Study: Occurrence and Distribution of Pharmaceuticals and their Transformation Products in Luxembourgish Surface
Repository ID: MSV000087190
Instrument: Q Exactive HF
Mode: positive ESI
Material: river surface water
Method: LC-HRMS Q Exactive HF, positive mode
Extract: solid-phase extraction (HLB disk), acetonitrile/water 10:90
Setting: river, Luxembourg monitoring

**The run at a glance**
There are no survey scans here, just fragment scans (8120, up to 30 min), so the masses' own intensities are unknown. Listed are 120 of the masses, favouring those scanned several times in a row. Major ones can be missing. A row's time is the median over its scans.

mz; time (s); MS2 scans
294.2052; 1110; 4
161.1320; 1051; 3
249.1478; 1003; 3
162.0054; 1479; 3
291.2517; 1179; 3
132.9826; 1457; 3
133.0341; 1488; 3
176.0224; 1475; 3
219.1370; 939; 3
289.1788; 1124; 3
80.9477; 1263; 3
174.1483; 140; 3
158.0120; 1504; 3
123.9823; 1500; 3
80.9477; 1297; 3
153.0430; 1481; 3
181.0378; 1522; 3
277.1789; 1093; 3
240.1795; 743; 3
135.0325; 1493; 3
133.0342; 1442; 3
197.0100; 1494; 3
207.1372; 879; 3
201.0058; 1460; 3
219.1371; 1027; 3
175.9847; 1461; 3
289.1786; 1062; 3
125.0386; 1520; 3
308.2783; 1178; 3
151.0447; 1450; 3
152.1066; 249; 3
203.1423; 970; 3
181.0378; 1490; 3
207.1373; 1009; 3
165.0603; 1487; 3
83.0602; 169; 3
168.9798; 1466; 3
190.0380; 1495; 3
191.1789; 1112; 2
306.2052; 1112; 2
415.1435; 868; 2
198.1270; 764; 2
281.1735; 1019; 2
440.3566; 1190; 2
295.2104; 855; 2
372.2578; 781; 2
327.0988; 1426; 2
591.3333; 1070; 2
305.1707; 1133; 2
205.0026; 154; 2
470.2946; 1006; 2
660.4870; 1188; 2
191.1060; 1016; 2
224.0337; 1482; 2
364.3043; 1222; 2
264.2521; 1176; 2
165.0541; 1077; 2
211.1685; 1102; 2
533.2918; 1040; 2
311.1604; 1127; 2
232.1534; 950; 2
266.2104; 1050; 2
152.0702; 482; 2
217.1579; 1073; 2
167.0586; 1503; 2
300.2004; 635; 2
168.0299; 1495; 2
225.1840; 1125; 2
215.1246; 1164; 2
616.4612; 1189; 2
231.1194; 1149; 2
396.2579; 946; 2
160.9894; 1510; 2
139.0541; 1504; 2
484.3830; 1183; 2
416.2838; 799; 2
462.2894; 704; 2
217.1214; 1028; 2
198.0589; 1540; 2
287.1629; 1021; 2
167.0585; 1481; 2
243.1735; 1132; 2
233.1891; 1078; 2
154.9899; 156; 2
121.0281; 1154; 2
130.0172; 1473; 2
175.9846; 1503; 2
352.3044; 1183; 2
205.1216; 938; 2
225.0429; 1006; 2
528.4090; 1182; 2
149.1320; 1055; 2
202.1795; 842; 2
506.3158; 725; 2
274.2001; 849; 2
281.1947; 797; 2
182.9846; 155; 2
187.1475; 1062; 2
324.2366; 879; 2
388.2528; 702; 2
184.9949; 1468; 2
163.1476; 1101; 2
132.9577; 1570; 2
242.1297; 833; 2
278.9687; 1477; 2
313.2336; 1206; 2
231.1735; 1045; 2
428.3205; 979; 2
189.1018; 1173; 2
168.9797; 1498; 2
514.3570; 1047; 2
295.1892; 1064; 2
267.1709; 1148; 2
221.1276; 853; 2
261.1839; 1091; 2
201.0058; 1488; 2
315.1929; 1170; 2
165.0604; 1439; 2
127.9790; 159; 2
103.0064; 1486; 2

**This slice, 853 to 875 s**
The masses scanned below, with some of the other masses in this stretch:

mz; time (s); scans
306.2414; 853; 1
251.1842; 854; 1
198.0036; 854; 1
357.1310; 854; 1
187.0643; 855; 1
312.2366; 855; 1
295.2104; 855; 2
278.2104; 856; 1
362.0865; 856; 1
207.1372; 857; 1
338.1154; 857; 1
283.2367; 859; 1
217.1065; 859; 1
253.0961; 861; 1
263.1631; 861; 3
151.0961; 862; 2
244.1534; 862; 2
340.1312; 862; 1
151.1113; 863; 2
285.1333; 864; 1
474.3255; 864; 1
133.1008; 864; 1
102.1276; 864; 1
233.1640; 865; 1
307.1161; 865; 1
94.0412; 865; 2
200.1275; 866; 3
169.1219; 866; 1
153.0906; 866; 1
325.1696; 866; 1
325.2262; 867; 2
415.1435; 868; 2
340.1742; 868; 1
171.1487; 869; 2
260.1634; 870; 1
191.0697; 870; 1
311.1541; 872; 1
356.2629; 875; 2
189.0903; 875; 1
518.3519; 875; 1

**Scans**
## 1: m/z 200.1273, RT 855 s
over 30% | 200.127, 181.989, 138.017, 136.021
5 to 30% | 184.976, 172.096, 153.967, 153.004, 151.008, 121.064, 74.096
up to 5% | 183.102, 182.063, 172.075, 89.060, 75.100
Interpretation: The ion is C10H18NO3+. This scan alone may not settle the call.

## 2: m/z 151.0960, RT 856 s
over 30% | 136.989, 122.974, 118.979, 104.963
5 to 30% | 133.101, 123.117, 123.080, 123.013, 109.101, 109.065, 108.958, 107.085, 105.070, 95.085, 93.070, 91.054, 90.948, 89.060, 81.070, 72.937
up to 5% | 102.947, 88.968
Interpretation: Ion C6H15O4+, likely [M+H]+ of C6H14O4; structure open. Much of the strong signal is not assigned to this ion.

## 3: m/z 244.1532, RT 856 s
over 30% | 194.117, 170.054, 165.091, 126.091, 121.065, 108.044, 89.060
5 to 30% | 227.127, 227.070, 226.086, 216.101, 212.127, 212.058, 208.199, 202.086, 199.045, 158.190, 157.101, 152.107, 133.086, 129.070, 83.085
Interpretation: The ion is C12H22NO4+.
Peaks:
- 227.127 C12H19O4+ (loss of NH3)
- 212.127 C11H18NO3+ (loss of CH4O)
- 194.117 C11H16NO2+
- 165.091 C10H13O2+
- 152.107 C9H14NO+ (loss of C3H8O3)
- 133.086 C6H13O3+
- 129.070 C10H9+
- 121.065 C8H9O+
- 89.060 C4H9O2+
- 83.085 C6H11+

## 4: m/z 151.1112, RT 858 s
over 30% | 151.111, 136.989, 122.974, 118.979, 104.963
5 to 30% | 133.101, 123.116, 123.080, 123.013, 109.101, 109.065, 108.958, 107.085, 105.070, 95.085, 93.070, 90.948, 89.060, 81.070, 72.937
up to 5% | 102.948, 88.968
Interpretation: Ion formula probably C10H15O+. Much of the strong signal is not assigned to this ion.

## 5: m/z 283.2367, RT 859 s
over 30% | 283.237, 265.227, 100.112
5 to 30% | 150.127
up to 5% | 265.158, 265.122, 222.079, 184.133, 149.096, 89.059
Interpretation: The ion is C16H31N2O2+.
Peaks:
- 283.237 C16H31N2O2+ (precursor)
- 265.227 C16H29N2O+ (loss of H2O)
- 184.133 C10H18NO2+ (loss of C6H13N)
- 150.127 C10H16N+
- 100.112 C6H14N+

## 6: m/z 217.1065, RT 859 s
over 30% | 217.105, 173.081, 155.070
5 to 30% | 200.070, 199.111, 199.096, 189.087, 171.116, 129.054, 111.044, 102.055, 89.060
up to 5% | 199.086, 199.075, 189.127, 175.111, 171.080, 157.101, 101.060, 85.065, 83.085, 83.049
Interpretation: By mass alone: 89.060 C4H9O2+, 83.085 C6H11+.

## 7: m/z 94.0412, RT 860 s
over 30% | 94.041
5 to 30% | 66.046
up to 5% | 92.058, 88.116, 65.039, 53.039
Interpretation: Neutral losses: CO to 66.046. By mass alone: 65.039 C5H5+, 53.039 C4H5+.

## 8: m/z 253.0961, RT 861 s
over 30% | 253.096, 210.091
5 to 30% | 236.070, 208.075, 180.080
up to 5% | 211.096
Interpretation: [M+H]+, C15H12N2O2, NC(=O)N1c2ccccc2C=Cc2cc(O)ccc21, 2-Hydroxycarbamazepine [level 2] Could also be 3-Hydroxycarbamazepine (NC(=O)N1c2ccccc2C=Cc2ccc(O)cc21). Class: Benzazepines.
Peaks:
- 253.096 C15H13N2O2+ (precursor)
- 236.070 C15H10NO2+ (loss of NH3)
- 210.091 C14H12NO+ (loss of HNCO)
- 208.075 C14H10NO+ (loss of CH3NO)

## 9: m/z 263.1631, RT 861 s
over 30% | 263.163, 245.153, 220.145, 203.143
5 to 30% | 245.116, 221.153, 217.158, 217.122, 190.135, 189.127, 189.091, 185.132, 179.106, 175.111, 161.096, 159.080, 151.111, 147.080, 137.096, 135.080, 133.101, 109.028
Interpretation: The ion is C16H23O3+.
Peaks:
- 263.163 C16H23O3+ (precursor)
- 245.153 C16H21O2+ (loss of H2O)
- 221.153 C14H21O2+ (loss of C2H2O)
- 220.145 C14H20O2+•
- 217.158 C15H21O+ (loss of CH2O2)
- 217.122 C14H17O2+ (loss of C2H6O)
- 203.143 C14H19O+ (loss of C2H4O2)
- 190.135 C13H18O+•
- 189.127 C13H17O+ (loss of C3H6O2)
- 189.091 C12H13O2+ (loss of C4H10O)
- 185.132 C14H17+ (loss of C2H6O3)
- 179.106 C11H15O2+ (loss of C5H8O)
- 175.111 C12H15O+ (loss of C4H8O2)
- 161.096 C11H13O+
- 159.080 C11H11O+
- 151.111 C10H15O+
- 147.080 C10H11O+
- 137.096 C9H13O+
- 135.080 C9H11O+
- 133.101 C10H13+
- 109.028 C6H5O2+

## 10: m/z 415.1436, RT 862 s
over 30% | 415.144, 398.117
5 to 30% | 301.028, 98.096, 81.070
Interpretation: Best structure, with high confidence: flecainide, O=C(NCC1CCCCN1)c1cc(OCC(F)(F)F)ccc1OCC(F)(F)F (C17H20F6N2O3, [M+H]+). Class: Benzene and substituted derivatives.
Possible structures for C17H20F6N2O3 [M+H]+ (probability):
- 95% flecainide, O=C(NCC1CCCCN1)c1cc(OCC(F)(F)F)ccc1OCC(F)(F)F
- 5% none of these
Peaks:
- 415.144 C17H21F6N2O3+ (precursor)
- 398.117 C17H18F6NO3+ (loss of NH3)
- 301.028 C11H7F6O3+ (piece *C(=O)c1cc(OCC(F)(F)F)ccc1OCC(F)(F)F)
- 98.096 C6H12N+ (piece *CC1CCCCN1)
- 81.070 C6H9+

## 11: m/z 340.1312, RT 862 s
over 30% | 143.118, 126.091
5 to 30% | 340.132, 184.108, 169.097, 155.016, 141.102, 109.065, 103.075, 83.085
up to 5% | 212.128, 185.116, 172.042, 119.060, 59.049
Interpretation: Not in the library, but it fragments like Gliclazide (Cc1ccc(S(=O)(=O)NC(=O)NN2CC3CCCC3C2)cc1) offset by +15.9949 = +O. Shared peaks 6, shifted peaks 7. Formula C15H21N3O4S, [M+H]+. The formula is firmer than the structure.
Peaks:
- 340.132 C15H22N3O4S+ (precursor)
- 184.108 C8H14N3O2+
- 172.042 C7H10NO2S+
- 169.097 C8H13N2O2+
- 155.016 C7H7O2S+
- 143.118 C7H15N2O+
- 141.102 C7H13N2O+
- 126.091 C7H12NO+
- 119.060 C7H7N2+
- 109.065 C7H9O+
- 83.085 C6H11+

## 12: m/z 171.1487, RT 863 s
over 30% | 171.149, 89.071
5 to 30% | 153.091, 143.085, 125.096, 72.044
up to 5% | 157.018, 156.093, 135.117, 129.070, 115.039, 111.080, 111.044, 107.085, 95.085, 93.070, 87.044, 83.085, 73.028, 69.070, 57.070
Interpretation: Tentatively 3-Cyclohexyl-1,1-dimethylurea, CN(C)C(=O)NC1CCCCC1 or a related isomer (C9H18N2O, [M+H]+).
Possible structures for C9H18N2O [M+H]+ (probability):
- 36% 3-Cyclohexyl-1,1-dimethylurea, CN(C)C(=O)NC1CCCCC1
- 64% none of these
Peaks:
- 171.149 C9H19N2O+ (precursor)
- 125.096 C8H13O+ (loss of CH6N2)
- 111.080 C7H11O+ (loss of C2H8N2)
- 107.085 C8H11+
- 89.071 C3H9N2O+ (loss of C6H10)
- 83.085 C6H11+ (loss of C3H8N2O)
- 72.044 C3H6NO+ (loss of C6H13N)
- 69.070 C5H9+
- 57.070 C4H9+

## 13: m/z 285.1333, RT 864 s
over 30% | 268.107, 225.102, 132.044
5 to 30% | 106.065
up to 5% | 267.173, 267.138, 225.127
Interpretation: Ion formula probably C15H17N4O2+.
Possible structures for C15H16N4O2 [M+H]+ (probability):
- 34% NC(=O)Nc1ccc(Cc2ccc(NC(N)=O)cc2)cc1
- 66% none of these
Peaks:
- 268.107 C15H14N3O2+ (loss of NH3)
- 225.102 C14H13N2O+ (loss of CH4N2O)
- 132.044 C8H6NO+
- 106.065 C7H8N+

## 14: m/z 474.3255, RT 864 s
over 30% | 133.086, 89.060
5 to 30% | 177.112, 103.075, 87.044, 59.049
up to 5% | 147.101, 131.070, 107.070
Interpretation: Ion C21H48NO10+, likely [M+NH4]+ of C21H44O10; structure open. Class: Organooxygen compounds.
Possible structures for C21H44O10 [M+NH4]+ (probability):
- 12% CCOCCOCCOCCOCCOCCOCCOCCOCCOCCOC
- 88% none of these
Peaks:
- 177.112 C8H17O4+
- 133.086 C6H13O3+
- 131.070 C6H11O3+
- 103.075 C5H11O2+
- 89.060 C4H9O2+
- 87.044 C4H7O2+
- 59.049 C3H7O+

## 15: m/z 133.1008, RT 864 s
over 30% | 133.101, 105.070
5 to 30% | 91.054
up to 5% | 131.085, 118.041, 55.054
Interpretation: The ion is C10H13+.
Peaks:
- 133.101 C10H13+ (precursor)
- 105.070 C8H9+ (loss of C2H4)
- 91.054 C7H7+ (loss of C3H6)
- 55.054 C4H7+ (loss of C6H6)

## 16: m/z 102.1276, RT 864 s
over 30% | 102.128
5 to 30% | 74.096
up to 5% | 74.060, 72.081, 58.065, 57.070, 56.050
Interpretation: Likely Triethylamine, CCN(CC)CC (C6H15N, [M+H]+). Class: Organonitrogen compounds.
Possible structures for C6H15N [M+H]+ (probability):
- 77% Triethylamine, CCN(CC)CC
- 23% none of these
Peaks:
- 102.128 C6H16N+ (precursor)
- 74.096 C4H12N+ (loss of C2H4)
- 72.081 C4H10N+ (loss of C2H6)
- 58.065 C3H8N+ (loss of C3H8)
- 57.070 C4H9+ (loss of C2H7N)

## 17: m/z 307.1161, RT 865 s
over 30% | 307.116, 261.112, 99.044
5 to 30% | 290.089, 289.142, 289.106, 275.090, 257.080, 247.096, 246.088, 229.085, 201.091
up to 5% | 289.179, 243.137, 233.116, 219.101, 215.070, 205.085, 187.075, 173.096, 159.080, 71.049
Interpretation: The ion is C16H19O6+.
Peaks:
- 307.116 C16H19O6+ (precursor)
- 289.106 C16H17O5+ (loss of H2O)
- 275.090 C15H15O5+ (loss of CH4O)
- 261.112 C15H17O4+ (loss of CH2O2)
- 257.080 C15H13O4+
- 247.096 C14H15O4+ (loss of C2H4O2)
- 246.088 C14H14O4+•
- 233.116 C14H17O3+ (loss of C2H2O3)
- 229.085 C14H13O3+ (loss of C2H6O3)
- 219.101 C13H15O3+ (loss of C3H4O3)
- 215.070 C13H11O3+ (loss of C3H8O3)
- 205.085 C12H13O3+
- 201.091 C13H13O2+
- 187.075 C12H11O2+
- 173.096 C12H13O+
- 159.080 C11H11O+
- 99.044 C5H7O2+
- 71.049 C4H7O+

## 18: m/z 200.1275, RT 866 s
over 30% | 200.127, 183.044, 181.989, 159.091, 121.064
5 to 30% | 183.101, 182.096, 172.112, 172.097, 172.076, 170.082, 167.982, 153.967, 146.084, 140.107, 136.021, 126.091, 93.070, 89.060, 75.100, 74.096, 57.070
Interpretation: The ion is C10H18NO3+.

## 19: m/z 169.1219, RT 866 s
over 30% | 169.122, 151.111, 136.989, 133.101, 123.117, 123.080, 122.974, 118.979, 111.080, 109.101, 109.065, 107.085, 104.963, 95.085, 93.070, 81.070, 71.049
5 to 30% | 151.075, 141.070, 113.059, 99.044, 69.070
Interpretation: The ion is C10H17O2+.
Peaks:
- 169.122 C10H17O2+ (precursor)
- 151.111 C10H15O+ (loss of H2O)
- 133.101 C10H13+ (loss of 2 H2O)
- 123.117 C9H15+ (loss of CH2O2)
- 123.080 C8H11O+ (loss of C2H6O)
- 113.059 C6H9O2+ (loss of C4H8)
- 111.080 C7H11O+ (loss of C3H6O)
- 109.101 C8H13+ (loss of C2H4O2)
- 109.065 C7H9O+ (loss of C3H8O)
- 107.085 C8H11+ (loss of C2H6O2)
- 99.044 C5H7O2+ (loss of C5H10)
- 95.085 C7H11+ (loss of C3H6O2)
- 93.070 C7H9+ (loss of C3H8O2)
- 81.070 C6H9+ (loss of C4H8O2)
- 71.049 C4H7O+ (loss of C6H10O)
- 69.070 C5H9+

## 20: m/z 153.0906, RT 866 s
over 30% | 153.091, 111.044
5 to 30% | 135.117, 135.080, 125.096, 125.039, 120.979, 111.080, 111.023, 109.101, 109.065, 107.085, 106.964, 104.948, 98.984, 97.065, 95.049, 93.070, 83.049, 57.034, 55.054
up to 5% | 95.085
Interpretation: The ion is C9H13O2+.
Peaks:
- 153.091 C9H13O2+ (precursor)
- 135.080 C9H11O+ (loss of H2O)
- 125.096 C8H13O+ (loss of CO)
- 111.080 C7H11O+ (loss of C2H2O)
- 111.044 C6H7O2+ (loss of C3H6)
- 109.101 C8H13+ (loss of CO2)
- 109.065 C7H9O+ (loss of C2H4O)
- 107.085 C8H11+ (loss of CH2O2)
- 97.065 C6H9O+ (loss of C3H4O)
- 95.085 C7H11+ (loss of C2H2O2)
- 95.049 C6H7O+ (loss of C3H6O)
- 93.070 C7H9+ (loss of C2H4O2)
- 83.049 C5H7O+ (loss of C4H6O)
- 57.034 C3H5O+ (loss of C6H8O)
- 55.054 C4H7+ (loss of C5H6O2)

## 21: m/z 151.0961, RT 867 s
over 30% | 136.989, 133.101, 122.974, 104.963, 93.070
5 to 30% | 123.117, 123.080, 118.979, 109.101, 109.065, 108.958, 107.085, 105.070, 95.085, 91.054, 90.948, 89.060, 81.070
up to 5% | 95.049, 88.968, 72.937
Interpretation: Ion C6H15O4+, likely [M+H]+ of C6H14O4; structure open. Much of the strong signal is not assigned to this ion.

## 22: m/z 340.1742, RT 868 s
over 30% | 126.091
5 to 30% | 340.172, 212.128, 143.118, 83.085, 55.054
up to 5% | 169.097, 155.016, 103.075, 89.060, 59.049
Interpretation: By mass alone: 83.085 C6H11+, 55.054 C4H7+.

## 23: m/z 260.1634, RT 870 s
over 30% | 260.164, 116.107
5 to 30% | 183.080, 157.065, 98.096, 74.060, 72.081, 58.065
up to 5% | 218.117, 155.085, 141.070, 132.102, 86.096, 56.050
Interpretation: Ion C16H22NO2+, likely [M+H]+ of C16H21NO2; structure open. Class: Naphthalenes.
Peaks:
- 260.164 C16H22NO2+ (precursor)
- 218.117 C13H16NO2+ (loss of C3H6)
- 183.080 C13H11O+
- 157.065 C11H9O+
- 155.085 C12H11+
- 116.107 C6H14NO+
- 98.096 C6H12N+
- 86.096 C5H12N+
- 74.060 C3H8NO+
- 72.081 C4H10N+
- 58.065 C3H8N+
- 56.050 C3H6N+

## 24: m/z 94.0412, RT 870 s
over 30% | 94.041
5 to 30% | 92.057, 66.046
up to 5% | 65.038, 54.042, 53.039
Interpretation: Neutral losses: CO to 66.046. By mass alone: 65.038 C5H5+, 53.039 C4H5+.

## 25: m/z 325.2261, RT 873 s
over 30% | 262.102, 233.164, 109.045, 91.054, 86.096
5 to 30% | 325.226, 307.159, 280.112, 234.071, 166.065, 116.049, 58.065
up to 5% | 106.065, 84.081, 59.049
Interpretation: Best structure, with high confidence: Denatonium, CC[N+](CC)(CC(=O)Nc1c(C)cccc1C)Cc1ccccc1 (C21H29N2O, [M]+). Class: Carboxylic acids and derivatives.
Possible structures for C21H29N2O [M]+ (probability):
- 96% Denatonium, CC[N+](CC)(CC(=O)Nc1c(C)cccc1C)Cc1ccccc1
- 4% none of these
Peaks:
- 325.226 C21H29N2O+ (precursor)
- 233.164 C14H21N2O+ (loss of C7H8)
- 166.065 C12H8N+
- 116.049 C8H6N+
- 91.054 C7H7+ benzyl/tropylium
- 86.096 C5H12N+
- 84.081 C5H10N+
- 58.065 C3H8N+

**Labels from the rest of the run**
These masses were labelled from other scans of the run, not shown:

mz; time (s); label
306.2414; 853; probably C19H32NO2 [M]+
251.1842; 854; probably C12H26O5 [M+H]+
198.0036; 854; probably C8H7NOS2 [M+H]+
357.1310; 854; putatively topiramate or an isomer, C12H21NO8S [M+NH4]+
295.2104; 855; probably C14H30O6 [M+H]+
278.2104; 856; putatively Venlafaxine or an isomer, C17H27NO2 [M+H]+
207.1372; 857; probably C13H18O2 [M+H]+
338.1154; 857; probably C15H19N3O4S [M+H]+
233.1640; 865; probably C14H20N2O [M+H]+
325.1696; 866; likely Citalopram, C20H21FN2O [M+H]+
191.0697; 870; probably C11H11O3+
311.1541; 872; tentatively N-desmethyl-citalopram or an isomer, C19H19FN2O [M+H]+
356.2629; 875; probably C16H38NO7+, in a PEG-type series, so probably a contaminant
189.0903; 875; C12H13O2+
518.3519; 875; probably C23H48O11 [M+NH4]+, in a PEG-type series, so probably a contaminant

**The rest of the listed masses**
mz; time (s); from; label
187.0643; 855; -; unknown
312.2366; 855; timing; probably [M+NH4]+ of the molecule that gives 295.2104 (C14H30O6)
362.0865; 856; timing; probably [M+Na]+ of the molecule that gives 357.1310 (putatively topiramate or an isomer)
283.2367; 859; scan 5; C16H31N2O2+
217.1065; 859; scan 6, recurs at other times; unknown (perhaps background, or a peak's tail)
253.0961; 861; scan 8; putatively 2-Hydroxycarbamazepine or an isomer, C15H12N2O2 [M+H]+
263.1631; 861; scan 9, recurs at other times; C16H23O3+ (perhaps background, or a peak's tail)
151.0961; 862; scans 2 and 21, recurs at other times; probably C6H14O4 [M+H]+ (the spectrum may be mixed) (perhaps background, or a peak's tail)
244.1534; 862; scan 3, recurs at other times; C12H22NO4+ (perhaps background, or a peak's tail)
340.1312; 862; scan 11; probably C15H21N3O4S [M+H]+
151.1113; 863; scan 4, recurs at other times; tentatively C10H15O+ (the spectrum may be mixed) (perhaps background, or a peak's tail)
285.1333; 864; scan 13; tentatively C15H17N4O2+
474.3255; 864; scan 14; probably C21H44O10 [M+NH4]+, in a PEG-type series, so probably a contaminant
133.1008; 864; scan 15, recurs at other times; C10H13+ (perhaps background, or a peak's tail)
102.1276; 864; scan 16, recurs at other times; likely Triethylamine, C6H15N [M+H]+, usually a lab contaminant (perhaps background, or a peak's tail)
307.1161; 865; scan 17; C16H19O6+
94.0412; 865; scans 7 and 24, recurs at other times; unknown (perhaps background, or a peak's tail)
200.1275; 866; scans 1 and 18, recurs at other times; probably C10H18NO3+ (perhaps background, or a peak's tail)
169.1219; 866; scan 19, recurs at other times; C10H17O2+ (perhaps background, or a peak's tail)
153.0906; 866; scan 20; C9H13O2+
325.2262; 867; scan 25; Denatonium, C21H29N2O [M]+, usually a lab contaminant
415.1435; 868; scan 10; flecainide, C17H20F6N2O3 [M+H]+
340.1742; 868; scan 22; unknown
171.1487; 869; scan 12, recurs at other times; tentatively 3-Cyclohexyl-1,1-dimethylurea or an isomer, C9H18N2O [M+H]+ (perhaps background, or a peak's tail)
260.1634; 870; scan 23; probably C16H21NO2 [M+H]+

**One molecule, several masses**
- At 854 s, 2 masses probably come from one molecule, putatively topiramate or an isomer (C12H21NO8S): 357.1310 [M+NH4]+ and 362.0865 [M+Na]+.
- At 855 s, 2 masses probably come from one molecule, C14H30O6: 295.2104 [M+H]+ and 312.2366 [M+NH4]+.